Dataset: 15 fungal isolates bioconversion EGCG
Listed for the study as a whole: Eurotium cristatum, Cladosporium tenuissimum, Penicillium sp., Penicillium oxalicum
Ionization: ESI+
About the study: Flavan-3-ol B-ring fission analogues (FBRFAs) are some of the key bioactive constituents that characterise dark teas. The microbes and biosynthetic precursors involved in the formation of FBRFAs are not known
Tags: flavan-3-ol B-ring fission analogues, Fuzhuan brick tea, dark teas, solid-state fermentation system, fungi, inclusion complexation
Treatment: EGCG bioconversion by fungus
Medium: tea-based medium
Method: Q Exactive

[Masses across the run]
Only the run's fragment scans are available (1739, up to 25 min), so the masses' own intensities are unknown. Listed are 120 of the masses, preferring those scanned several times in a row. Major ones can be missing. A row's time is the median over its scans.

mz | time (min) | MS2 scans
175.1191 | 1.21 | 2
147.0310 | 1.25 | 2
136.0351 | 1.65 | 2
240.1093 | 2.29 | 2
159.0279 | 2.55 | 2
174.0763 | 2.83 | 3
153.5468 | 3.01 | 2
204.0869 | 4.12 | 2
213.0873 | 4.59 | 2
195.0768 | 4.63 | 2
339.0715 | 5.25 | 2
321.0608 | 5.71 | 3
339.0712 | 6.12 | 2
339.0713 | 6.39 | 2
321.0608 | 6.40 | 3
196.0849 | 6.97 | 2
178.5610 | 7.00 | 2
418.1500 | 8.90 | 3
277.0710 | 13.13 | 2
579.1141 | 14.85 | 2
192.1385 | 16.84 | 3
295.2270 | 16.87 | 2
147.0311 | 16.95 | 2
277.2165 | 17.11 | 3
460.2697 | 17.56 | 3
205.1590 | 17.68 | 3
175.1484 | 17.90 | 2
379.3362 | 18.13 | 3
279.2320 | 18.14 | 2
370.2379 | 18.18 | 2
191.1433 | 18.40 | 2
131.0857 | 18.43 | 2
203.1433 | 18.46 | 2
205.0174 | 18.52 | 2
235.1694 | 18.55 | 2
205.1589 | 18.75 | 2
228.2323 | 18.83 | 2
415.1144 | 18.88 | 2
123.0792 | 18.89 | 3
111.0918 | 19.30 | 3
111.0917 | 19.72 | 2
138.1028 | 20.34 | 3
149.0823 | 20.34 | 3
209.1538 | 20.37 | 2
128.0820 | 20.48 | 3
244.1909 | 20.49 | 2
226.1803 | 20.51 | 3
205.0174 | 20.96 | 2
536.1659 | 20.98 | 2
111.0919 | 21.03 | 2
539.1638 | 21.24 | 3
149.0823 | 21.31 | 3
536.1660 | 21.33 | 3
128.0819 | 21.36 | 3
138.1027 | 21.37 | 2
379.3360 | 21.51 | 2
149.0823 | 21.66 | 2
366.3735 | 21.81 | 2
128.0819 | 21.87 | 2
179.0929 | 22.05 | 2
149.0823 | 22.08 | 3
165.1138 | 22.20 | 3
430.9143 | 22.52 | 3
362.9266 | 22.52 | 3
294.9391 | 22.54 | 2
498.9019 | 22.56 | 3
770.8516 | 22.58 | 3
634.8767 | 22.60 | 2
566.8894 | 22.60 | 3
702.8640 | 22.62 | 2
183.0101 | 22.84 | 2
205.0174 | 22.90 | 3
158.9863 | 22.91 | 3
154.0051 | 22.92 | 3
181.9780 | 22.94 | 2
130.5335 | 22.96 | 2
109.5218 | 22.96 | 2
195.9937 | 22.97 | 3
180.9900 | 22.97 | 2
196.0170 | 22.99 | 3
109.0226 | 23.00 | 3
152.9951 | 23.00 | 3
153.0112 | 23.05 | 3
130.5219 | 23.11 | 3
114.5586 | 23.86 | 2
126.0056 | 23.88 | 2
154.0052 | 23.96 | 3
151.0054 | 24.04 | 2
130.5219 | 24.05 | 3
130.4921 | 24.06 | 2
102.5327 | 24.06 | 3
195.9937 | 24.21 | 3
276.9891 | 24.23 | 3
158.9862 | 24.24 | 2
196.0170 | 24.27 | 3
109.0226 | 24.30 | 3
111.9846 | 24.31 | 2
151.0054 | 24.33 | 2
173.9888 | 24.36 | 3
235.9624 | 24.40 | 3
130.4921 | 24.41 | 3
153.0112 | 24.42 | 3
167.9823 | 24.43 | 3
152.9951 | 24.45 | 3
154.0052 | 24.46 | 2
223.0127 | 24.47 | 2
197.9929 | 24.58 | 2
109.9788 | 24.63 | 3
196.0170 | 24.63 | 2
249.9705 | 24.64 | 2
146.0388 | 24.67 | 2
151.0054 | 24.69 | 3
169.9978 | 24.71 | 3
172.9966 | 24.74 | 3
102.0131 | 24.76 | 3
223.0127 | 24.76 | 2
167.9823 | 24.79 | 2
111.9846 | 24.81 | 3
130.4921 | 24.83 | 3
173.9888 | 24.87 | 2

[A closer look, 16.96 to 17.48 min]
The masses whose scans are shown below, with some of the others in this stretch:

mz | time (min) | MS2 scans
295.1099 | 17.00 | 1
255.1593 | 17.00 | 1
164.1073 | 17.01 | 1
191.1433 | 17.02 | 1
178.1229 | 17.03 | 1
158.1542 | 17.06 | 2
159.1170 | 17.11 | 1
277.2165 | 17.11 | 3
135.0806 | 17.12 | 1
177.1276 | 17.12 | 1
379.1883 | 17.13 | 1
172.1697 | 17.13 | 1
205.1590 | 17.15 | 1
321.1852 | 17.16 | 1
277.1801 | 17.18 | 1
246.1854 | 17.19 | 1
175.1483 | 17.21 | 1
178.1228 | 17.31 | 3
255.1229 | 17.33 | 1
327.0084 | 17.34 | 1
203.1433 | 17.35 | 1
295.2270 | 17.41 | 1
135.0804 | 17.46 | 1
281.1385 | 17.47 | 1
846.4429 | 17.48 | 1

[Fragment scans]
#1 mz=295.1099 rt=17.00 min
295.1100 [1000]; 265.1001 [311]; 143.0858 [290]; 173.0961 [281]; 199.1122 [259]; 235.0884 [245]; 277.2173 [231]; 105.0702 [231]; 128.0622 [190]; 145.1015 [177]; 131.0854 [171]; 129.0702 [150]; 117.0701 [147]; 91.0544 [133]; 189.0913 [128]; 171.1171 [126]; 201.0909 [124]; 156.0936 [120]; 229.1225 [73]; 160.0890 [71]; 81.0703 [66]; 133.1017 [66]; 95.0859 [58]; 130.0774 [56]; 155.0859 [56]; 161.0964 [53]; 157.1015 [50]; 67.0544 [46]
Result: Best ion formula, uncertain: C16H20ClO3+. (p = 0.71).
Assigned peaks:
295.1100 C16H20ClO3+ (precursor)
265.1001 C15H18ClO2+ loss of CH2O
235.0884 C14H16ClO+ loss of C2H4O2
229.1225 C15H17O2+ loss of CH3ClO
201.0909 C13H13O2+ loss of C3H7ClO
199.1122 C14H15O+ loss of C2H5ClO2
189.0913 C12H13O2+
173.0961 C12H13O+
171.1171 C13H15+
161.0964 C11H13O+
160.0890 C11H12O+•
157.1015 C12H13+
156.0936 C12H12+•
155.0859 C12H11+
145.1015 C11H13+
143.0858 C11H11+
133.1017 C10H13+
131.0854 C10H11+
130.0774 C10H10+•
129.0702 C10H9+
128.0622 C10H8+•
117.0701 C9H9+
105.0702 C8H9+
95.0859 C7H11+
91.0544 C7H7+
81.0703 C6H9+
67.0544 C5H7+

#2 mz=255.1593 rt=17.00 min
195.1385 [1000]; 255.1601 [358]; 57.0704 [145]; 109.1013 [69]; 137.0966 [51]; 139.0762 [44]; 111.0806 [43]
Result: Likely formula C14H22O4 ([M+H]+, ion C14H23O4+). (p = 0.87).
Assigned peaks:
255.1601 C14H23O4+ (precursor)
195.1385 C12H19O2+ loss of C2H4O2
139.0762 C8H11O2+
137.0966 C9H13O+
111.0806 C7H11O+
109.1013 C8H13+
57.0704 C4H9+

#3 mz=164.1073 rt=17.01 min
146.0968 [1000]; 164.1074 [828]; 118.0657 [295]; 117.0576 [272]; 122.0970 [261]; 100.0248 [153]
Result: Likely formula C10H13NO ([M+H]+, ion C10H14NO+). (p = 0.98).
Assigned peaks:
164.1074 C10H14NO+ (precursor)
146.0968 C10H12N+ loss of H2O
122.0970 C8H12N+ loss of C2H2O
118.0657 C8H8N+ loss of C2H6O
117.0576 C8H7N+•

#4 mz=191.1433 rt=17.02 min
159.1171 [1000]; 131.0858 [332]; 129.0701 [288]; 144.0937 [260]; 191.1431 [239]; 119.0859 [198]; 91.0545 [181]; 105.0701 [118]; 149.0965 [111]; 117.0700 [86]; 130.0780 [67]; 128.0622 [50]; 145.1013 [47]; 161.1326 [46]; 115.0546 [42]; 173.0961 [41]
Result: Composition C13H19O+; not identified further. (p = 1.00). Likely class: Benzene and substituted derivatives.
Assigned peaks:
191.1431 C13H19O+ (precursor)
161.1326 C12H17+ loss of CH2O
159.1171 C12H15+ loss of CH4O
149.0965 C10H13O+ loss of C3H6
145.1013 C11H13+ loss of C2H6O
144.0937 C11H12+•
131.0858 C10H11+ loss of C3H8O
129.0701 C10H9+
119.0859 C9H11+ loss of C4H8O
117.0700 C9H9+ loss of C4H10O
105.0701 C8H9+ loss of C5H10O
91.0545 C7H7+

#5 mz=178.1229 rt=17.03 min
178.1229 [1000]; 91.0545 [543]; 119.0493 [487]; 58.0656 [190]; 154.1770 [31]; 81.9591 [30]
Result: Likely formula C11H15NO ([M+H]+, ion C11H16NO+). (p = 0.94).
Assigned peaks:
178.1229 C11H16NO+ (precursor)
119.0493 C8H7O+ loss of C3H9N
91.0545 C7H7+ loss of C4H9NO
58.0656 C3H8N+

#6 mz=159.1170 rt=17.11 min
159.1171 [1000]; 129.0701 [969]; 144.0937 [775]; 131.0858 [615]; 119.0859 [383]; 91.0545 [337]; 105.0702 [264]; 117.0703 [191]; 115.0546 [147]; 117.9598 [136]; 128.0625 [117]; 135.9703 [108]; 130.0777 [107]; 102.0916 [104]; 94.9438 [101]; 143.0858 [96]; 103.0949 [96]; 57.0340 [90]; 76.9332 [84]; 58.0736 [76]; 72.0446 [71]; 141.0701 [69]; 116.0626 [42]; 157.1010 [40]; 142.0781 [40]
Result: Composition C12H15+; not identified further. (p = 1.00).
Assigned peaks:
159.1171 C12H15+ (precursor)
144.0937 C11H12+•
143.0858 C11H11+ loss of CH4
131.0858 C10H11+ loss of C2H4
130.0777 C10H10+•
129.0701 C10H9+ loss of C2H6
119.0859 C9H11+ loss of C3H4
117.0703 C9H9+ loss of C3H6
115.0546 C9H7+ loss of C3H8
105.0702 C8H9+ loss of C4H6
91.0545 C7H7+ loss of C5H8

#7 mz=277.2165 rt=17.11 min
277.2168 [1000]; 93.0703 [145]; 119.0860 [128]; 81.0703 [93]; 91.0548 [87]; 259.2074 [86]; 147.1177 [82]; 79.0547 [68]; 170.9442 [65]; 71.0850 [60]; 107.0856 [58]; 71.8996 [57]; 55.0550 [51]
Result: Composition C18H29O2+; not identified further. (p = 1.00).
Assigned peaks:
277.2168 C18H29O2+ (precursor)
147.1177 C11H15+
119.0860 C9H11+
107.0856 C8H11+
93.0703 C7H9+
91.0548 C7H7+
81.0703 C6H9+
79.0547 C6H7+
71.0850 C5H11+
55.0550 C4H7+

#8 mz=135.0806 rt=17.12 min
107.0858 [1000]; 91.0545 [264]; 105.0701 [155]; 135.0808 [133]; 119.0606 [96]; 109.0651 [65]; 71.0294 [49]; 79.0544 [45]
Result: Composition C9H11O+; not identified further. (p = 1.00). Likely class: Benzene and substituted derivatives.
Assigned peaks:
135.0808 C9H11O+ (precursor)
109.0651 C7H9O+ loss of C2H2
107.0858 C8H11+ loss of CO
105.0701 C8H9+ loss of CH2O
91.0545 C7H7+ loss of C2H4O
79.0544 C6H7+ loss of C3H4O

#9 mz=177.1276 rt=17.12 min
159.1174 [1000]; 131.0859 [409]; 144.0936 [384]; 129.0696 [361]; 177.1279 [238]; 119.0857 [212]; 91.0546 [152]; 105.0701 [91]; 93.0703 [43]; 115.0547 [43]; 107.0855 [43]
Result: Composition C12H17O+; not identified further. (p = 1.00).
Assigned peaks:
177.1279 C12H17O+ (precursor)
159.1174 C12H15+ loss of H2O
144.0936 C11H12+•
131.0859 C10H11+ loss of C2H6O
129.0696 C10H9+
119.0857 C9H11+ loss of C3H6O
115.0547 C9H7+
107.0855 C8H11+ loss of C4H6O
105.0701 C8H9+ loss of C4H8O
93.0703 C7H9+ loss of C5H8O
91.0546 C7H7+ loss of C5H10O

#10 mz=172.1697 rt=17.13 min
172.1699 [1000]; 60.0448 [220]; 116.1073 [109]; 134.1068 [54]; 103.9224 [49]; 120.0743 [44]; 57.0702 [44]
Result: Likely formula C10H21NO ([M+H]+, ion C10H22NO+). (p = 0.95).
Assigned peaks:
172.1699 C10H22NO+ (precursor)
116.1073 C6H14NO+ loss of C4H8
60.0448 C2H6NO+
57.0702 C4H9+

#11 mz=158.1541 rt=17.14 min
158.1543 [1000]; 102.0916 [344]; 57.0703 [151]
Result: Likely formula C9H19NO ([M+H]+, ion C9H20NO+). (p = 0.93).
Assigned peaks:
158.1543 C9H20NO+ (precursor)
102.0916 C5H12NO+ loss of C4H8
57.0703 C4H9+
Possible structures for C9H19NO [M+H]+ (probability):
N-tert-butyl-2,2-dimethylpropanamide, CC(C)(C)NC(=O)C(C)(C)C (13%)
none of these (87%)

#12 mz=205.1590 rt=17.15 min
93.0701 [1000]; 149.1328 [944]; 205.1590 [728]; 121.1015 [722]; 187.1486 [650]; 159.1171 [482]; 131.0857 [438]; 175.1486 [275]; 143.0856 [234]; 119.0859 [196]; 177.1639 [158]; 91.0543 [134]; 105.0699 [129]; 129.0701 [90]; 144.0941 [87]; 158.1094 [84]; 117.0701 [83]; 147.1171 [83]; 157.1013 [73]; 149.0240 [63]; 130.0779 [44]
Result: Composition C14H21O+; not identified further. (p = 1.00).
Assigned peaks:
205.1590 C14H21O+ (precursor)
187.1486 C14H19+ loss of H2O
177.1639 C13H21+ loss of CO
175.1486 C13H19+ loss of CH2O
159.1171 C12H15+ loss of C2H6O
157.1013 C12H13+
149.1328 C11H17+ loss of C3H4O
147.1171 C11H15+ loss of C3H6O
143.0856 C11H11+
131.0857 C10H11+ loss of C4H10O
121.1015 C9H13+ loss of C5H8O
119.0859 C9H11+ loss of C5H10O
117.0701 C9H9+ loss of C5H12O
105.0699 C8H9+
93.0701 C7H9+
91.0543 C7H7+

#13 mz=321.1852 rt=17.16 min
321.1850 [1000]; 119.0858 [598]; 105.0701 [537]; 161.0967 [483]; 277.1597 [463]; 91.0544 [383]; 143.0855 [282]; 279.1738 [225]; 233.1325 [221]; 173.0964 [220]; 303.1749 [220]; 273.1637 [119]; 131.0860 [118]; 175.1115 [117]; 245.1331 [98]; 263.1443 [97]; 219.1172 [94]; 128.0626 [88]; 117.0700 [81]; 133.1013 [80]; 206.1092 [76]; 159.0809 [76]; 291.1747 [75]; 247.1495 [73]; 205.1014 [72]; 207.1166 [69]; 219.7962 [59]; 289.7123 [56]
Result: Composition C22H25O2+; not identified further. (p = 0.98).
Assigned peaks:
321.1850 C22H25O2+ (precursor)
303.1749 C22H23O+ loss of H2O
291.1747 C21H23O+ loss of CH2O
277.1597 C20H21O+ loss of C2H4O
273.1637 C21H21+ loss of CH4O2
263.1443 C19H19O+ loss of C3H6O
247.1495 C19H19+ loss of C3H6O2
245.1331 C19H17+ loss of C3H8O2
233.1325 C18H17+ loss of C4H8O2
219.1172 C17H15+
207.1166 C16H15+
206.1092 C16H14+•
205.1014 C16H13+
175.1115 C12H15O+
173.0964 C12H13O+
161.0967 C11H13O+
159.0809 C11H11O+
143.0855 C11H11+
133.1013 C10H13+
131.0860 C10H11+
128.0626 C10H8+•
119.0858 C9H11+
117.0700 C9H9+
105.0701 C8H9+
91.0544 C7H7+

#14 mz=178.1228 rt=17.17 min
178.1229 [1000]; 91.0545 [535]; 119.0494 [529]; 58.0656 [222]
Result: Composition C11H16NO+; not identified further. (p = 1.00). Likely class: Benzene and substituted derivatives.
Assigned peaks:
178.1229 C11H16NO+ (precursor)
119.0494 C8H7O+ loss of C3H9N
91.0545 C7H7+ loss of C4H9NO
58.0656 C3H8N+
Possible structures for C11H16NO [M]+ (probability):
(3-formylphenyl)methyl-trimethylazanium, C[N+](C)(C)Cc1cccc(C=O)c1 (26%)
(2-formylphenyl)methyl-trimethylazanium, C[N+](C)(C)Cc1ccccc1C=O (26%)
trimethyl(phenacyl)azanium, C[N+](C)(C)CC(=O)c1ccccc1 (16%)
(4-formylphenyl)methyl-trimethylazanium, C[N+](C)(C)Cc1ccc(C=O)cc1 (4%)
none of these (28%)

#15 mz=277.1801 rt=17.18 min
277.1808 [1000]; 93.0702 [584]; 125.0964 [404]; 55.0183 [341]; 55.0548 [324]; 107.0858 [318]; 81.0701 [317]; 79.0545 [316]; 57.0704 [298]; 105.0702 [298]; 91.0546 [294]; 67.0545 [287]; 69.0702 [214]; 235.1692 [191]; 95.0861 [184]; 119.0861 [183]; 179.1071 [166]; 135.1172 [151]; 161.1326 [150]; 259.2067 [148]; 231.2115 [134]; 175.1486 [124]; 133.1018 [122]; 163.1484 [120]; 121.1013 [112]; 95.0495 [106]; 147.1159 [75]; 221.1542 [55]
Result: Composition C17H25O3+; not identified further. (p = 1.00).
Assigned peaks:
277.1808 C17H25O3+ (precursor)
235.1692 C15H23O2+ loss of C2H2O
221.1542 C14H21O2+ loss of C3H4O
179.1071 C11H15O2+ loss of C6H10O
175.1486 C13H19+
163.1484 C12H19+
161.1326 C12H17+
135.1172 C10H15+
133.1018 C10H13+
125.0964 C8H13O+
121.1013 C9H13+
119.0861 C9H11+
107.0858 C8H11+
105.0702 C8H9+
95.0861 C7H11+
95.0495 C6H7O+
93.0702 C7H9+
91.0546 C7H7+
81.0701 C6H9+
79.0545 C6H7+
69.0702 C5H9+
67.0545 C5H7+
57.0704 C4H9+
55.0548 C4H7+
55.0183 C3H3O+
Possible structures for C17H24O3 [M+H]+ (probability):
shogaol, CCCCCC=CC(=O)CCc1ccc(O)c(OC)c1 (15%)
none of these (85%)

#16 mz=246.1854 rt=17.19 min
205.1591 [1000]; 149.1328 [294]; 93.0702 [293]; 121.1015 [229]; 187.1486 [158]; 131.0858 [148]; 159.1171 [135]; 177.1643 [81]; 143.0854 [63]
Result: Composition C16H24NO+; not identified further. (p = 0.93).
Assigned peaks:
205.1591 C14H21O+ loss of C2H3N
187.1486 C14H19+ loss of C2H5NO
177.1643 C13H21+ loss of C3H3NO
159.1171 C12H15+ loss of C4H9NO
149.1328 C11H17+ loss of C5H7NO
143.0854 C11H11+
131.0858 C10H11+
121.1015 C9H13+
93.0702 C7H9+

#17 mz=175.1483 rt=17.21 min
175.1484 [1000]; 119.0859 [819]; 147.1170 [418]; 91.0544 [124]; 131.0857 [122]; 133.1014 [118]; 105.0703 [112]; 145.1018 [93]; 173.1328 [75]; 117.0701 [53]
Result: Composition C13H19+; not identified further. (p = 1.00).
Assigned peaks:
175.1484 C13H19+ (precursor)
147.1170 C11H15+ loss of C2H4
145.1018 C11H13+ loss of C2H6
133.1014 C10H13+ loss of C3H6
131.0857 C10H11+ loss of C3H8
119.0859 C9H11+ loss of C4H8
117.0701 C9H9+ loss of C4H10
105.0703 C8H9+ loss of C5H10
91.0544 C7H7+ loss of C6H12

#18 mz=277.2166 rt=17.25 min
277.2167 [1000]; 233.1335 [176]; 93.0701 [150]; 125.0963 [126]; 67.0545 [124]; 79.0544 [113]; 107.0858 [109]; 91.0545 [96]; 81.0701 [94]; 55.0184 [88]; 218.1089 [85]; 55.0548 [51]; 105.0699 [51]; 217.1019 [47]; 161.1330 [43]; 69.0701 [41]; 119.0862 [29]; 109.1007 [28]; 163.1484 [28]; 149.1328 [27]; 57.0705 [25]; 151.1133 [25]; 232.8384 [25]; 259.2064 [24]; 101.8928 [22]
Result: Composition C18H29O2+; not identified further. (p = 0.99). Likely class: Fatty Acyls.
Assigned peaks:
277.2167 C18H29O2+ (precursor)
259.2064 C18H27O+ loss of H2O
163.1484 C12H19+
161.1330 C12H17+
149.1328 C11H17+
125.0963 C8H13O+
119.0862 C9H11+
109.1007 C8H13+
107.0858 C8H11+
105.0699 C8H9+
93.0701 C7H9+
91.0545 C7H7+
81.0701 C6H9+
79.0544 C6H7+
69.0701 C5H9+
67.0545 C5H7+
57.0705 C4H9+
55.0548 C4H7+
55.0184 C3H3O+

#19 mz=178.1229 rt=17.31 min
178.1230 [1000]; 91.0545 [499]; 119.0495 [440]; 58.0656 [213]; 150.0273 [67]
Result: Composition C11H16NO+; not identified further. (p = 1.00).
Assigned peaks:
178.1230 C11H16NO+ (precursor)
119.0495 C8H7O+ loss of C3H9N
91.0545 C7H7+ loss of C4H9NO
58.0656 C3H8N+
Possible structures for C11H16NO [M]+ (probability):
(3-formylphenyl)methyl-trimethylazanium, C[N+](C)(C)Cc1cccc(C=O)c1 (26%)
(2-formylphenyl)methyl-trimethylazanium, C[N+](C)(C)Cc1ccccc1C=O (26%)
trimethyl(phenacyl)azanium, C[N+](C)(C)CC(=O)c1ccccc1 (16%)
(4-formylphenyl)methyl-trimethylazanium, C[N+](C)(C)Cc1ccc(C=O)cc1 (4%)
none of these (28%)

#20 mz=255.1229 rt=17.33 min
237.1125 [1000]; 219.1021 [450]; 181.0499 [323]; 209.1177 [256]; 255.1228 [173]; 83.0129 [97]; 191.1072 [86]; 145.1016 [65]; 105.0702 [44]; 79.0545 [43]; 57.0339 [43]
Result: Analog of Divaric acid (CCCc1cc(O)cc(O)c1C(=O)O); mass difference +58.0419, +C3H6O. Likely C13H18O5, observed as [M+H]+. The formula is firmer than the structure.
Assigned peaks:
255.1228 C13H19O5+ (precursor)
237.1125 C13H17O4+ loss of H2O
219.1021 C13H15O3+ loss of 2 H2O
209.1177 C12H17O3+ loss of CH2O2
191.1072 C12H15O2+ loss of CH2O2 + H2O
105.0702 C8H9+

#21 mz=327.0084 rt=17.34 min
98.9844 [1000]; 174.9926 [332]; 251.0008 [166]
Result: Best ion formula, uncertain: C9H19Cl3O4P+. (p = 0.80).
Possible structures for C9H18Cl3O4P [M+H]+ (probability):
Tris(2-chloropropyl) phosphate, CC(Cl)COP(=O)(OCC(C)Cl)OCC(C)Cl (39%)
Tris(1-chloro-2-propyl)phosphate, CC(CCl)OP(=O)(OC(C)CCl)OC(C)CCl (17%)
bis(1-chloropropan-2-yl) 2-chloropropyl phosphate, CC(Cl)COP(=O)(OC(C)CCl)OC(C)CCl (6%)
1-chloropropan-2-yl bis(2-chloropropyl) phosphate, CC(Cl)COP(=O)(OCC(C)Cl)OC(C)CCl (4%)
Tris(3-chloropropyl) phosphate, O=P(OCCCCl)(OCCCCl)OCCCCl (4%)
none of these (30%)

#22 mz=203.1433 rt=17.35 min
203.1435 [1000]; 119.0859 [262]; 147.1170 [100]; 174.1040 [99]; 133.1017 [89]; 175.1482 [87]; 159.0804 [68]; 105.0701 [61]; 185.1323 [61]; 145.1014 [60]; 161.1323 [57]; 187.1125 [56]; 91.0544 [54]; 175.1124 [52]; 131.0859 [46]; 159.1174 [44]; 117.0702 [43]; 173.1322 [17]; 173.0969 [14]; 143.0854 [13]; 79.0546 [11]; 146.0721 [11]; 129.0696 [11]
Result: Composition C14H19O+; not identified further. (p = 1.00).
Assigned peaks:
203.1435 C14H19O+ (precursor)
187.1125 C13H15O+ loss of CH4
185.1323 C14H17+ loss of H2O
175.1482 C13H19+ loss of CO
175.1124 C12H15O+ loss of C2H4
174.1040 C12H14O+•
173.1322 C13H17+ loss of CH2O
173.0969 C12H13O+ loss of C2H6
161.1323 C12H17+ loss of C2H2O
159.1174 C12H15+ loss of C2H4O
159.0804 C11H11O+ loss of C3H8
147.1170 C11H15+ loss of C3H4O
145.1014 C11H13+ loss of C3H6O
143.0854 C11H11+ loss of C3H8O
133.1017 C10H13+ loss of C4H6O
131.0859 C10H11+ loss of C4H8O
129.0696 C10H9+ loss of C4H10O
119.0859 C9H11+ loss of C5H8O
117.0702 C9H9+ loss of C5H10O
105.0701 C8H9+ loss of C6H10O
91.0544 C7H7+
79.0546 C6H7+

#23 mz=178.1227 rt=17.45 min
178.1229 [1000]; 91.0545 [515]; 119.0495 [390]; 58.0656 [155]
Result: Composition C11H16NO+; not identified further. (p = 1.00).
Assigned peaks:
178.1229 C11H16NO+ (precursor)
119.0495 C8H7O+ loss of C3H9N
91.0545 C7H7+ loss of C4H9NO
58.0656 C3H8N+
Possible structures for C11H16NO [M]+ (probability):
(3-formylphenyl)methyl-trimethylazanium, C[N+](C)(C)Cc1cccc(C=O)c1 (26%)
(2-formylphenyl)methyl-trimethylazanium, C[N+](C)(C)Cc1ccccc1C=O (26%)
trimethyl(phenacyl)azanium, C[N+](C)(C)CC(=O)c1ccccc1 (16%)
(4-formylphenyl)methyl-trimethylazanium, C[N+](C)(C)Cc1ccc(C=O)cc1 (4%)
none of these (28%)

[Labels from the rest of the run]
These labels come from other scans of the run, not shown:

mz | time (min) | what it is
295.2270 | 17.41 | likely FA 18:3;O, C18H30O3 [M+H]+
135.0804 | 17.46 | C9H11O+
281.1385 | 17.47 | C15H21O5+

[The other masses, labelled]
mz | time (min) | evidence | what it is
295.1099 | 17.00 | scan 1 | tentatively C16H20ClO3+
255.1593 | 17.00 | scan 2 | probably C14H22O4 [M+H]+
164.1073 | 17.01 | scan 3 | probably C10H13NO [M+H]+
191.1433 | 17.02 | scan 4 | C13H19O+
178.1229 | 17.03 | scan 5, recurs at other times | probably C11H15NO [M+H]+ (perhaps background, or a peak's tail)
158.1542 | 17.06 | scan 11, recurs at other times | probably C9H19NO [M+H]+ (perhaps background, or a peak's tail)
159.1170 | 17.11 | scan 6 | C12H15+
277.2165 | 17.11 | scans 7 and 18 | C18H29O2+
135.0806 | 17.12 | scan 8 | C9H11O+
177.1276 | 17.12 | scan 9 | C12H17O+
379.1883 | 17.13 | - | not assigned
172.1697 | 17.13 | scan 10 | probably C10H21NO [M+H]+
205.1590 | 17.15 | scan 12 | C14H21O+
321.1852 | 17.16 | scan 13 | C22H25O2+
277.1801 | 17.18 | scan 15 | C17H25O3+
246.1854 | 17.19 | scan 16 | C16H24NO+
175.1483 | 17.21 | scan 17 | C13H19+
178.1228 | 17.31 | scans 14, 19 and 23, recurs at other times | C11H16NO+ (perhaps background, or a peak's tail)
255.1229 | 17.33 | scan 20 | probably C13H18O5 [M+H]+
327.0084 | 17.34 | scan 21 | tentatively C9H19Cl3O4P+
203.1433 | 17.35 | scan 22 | C14H19O+
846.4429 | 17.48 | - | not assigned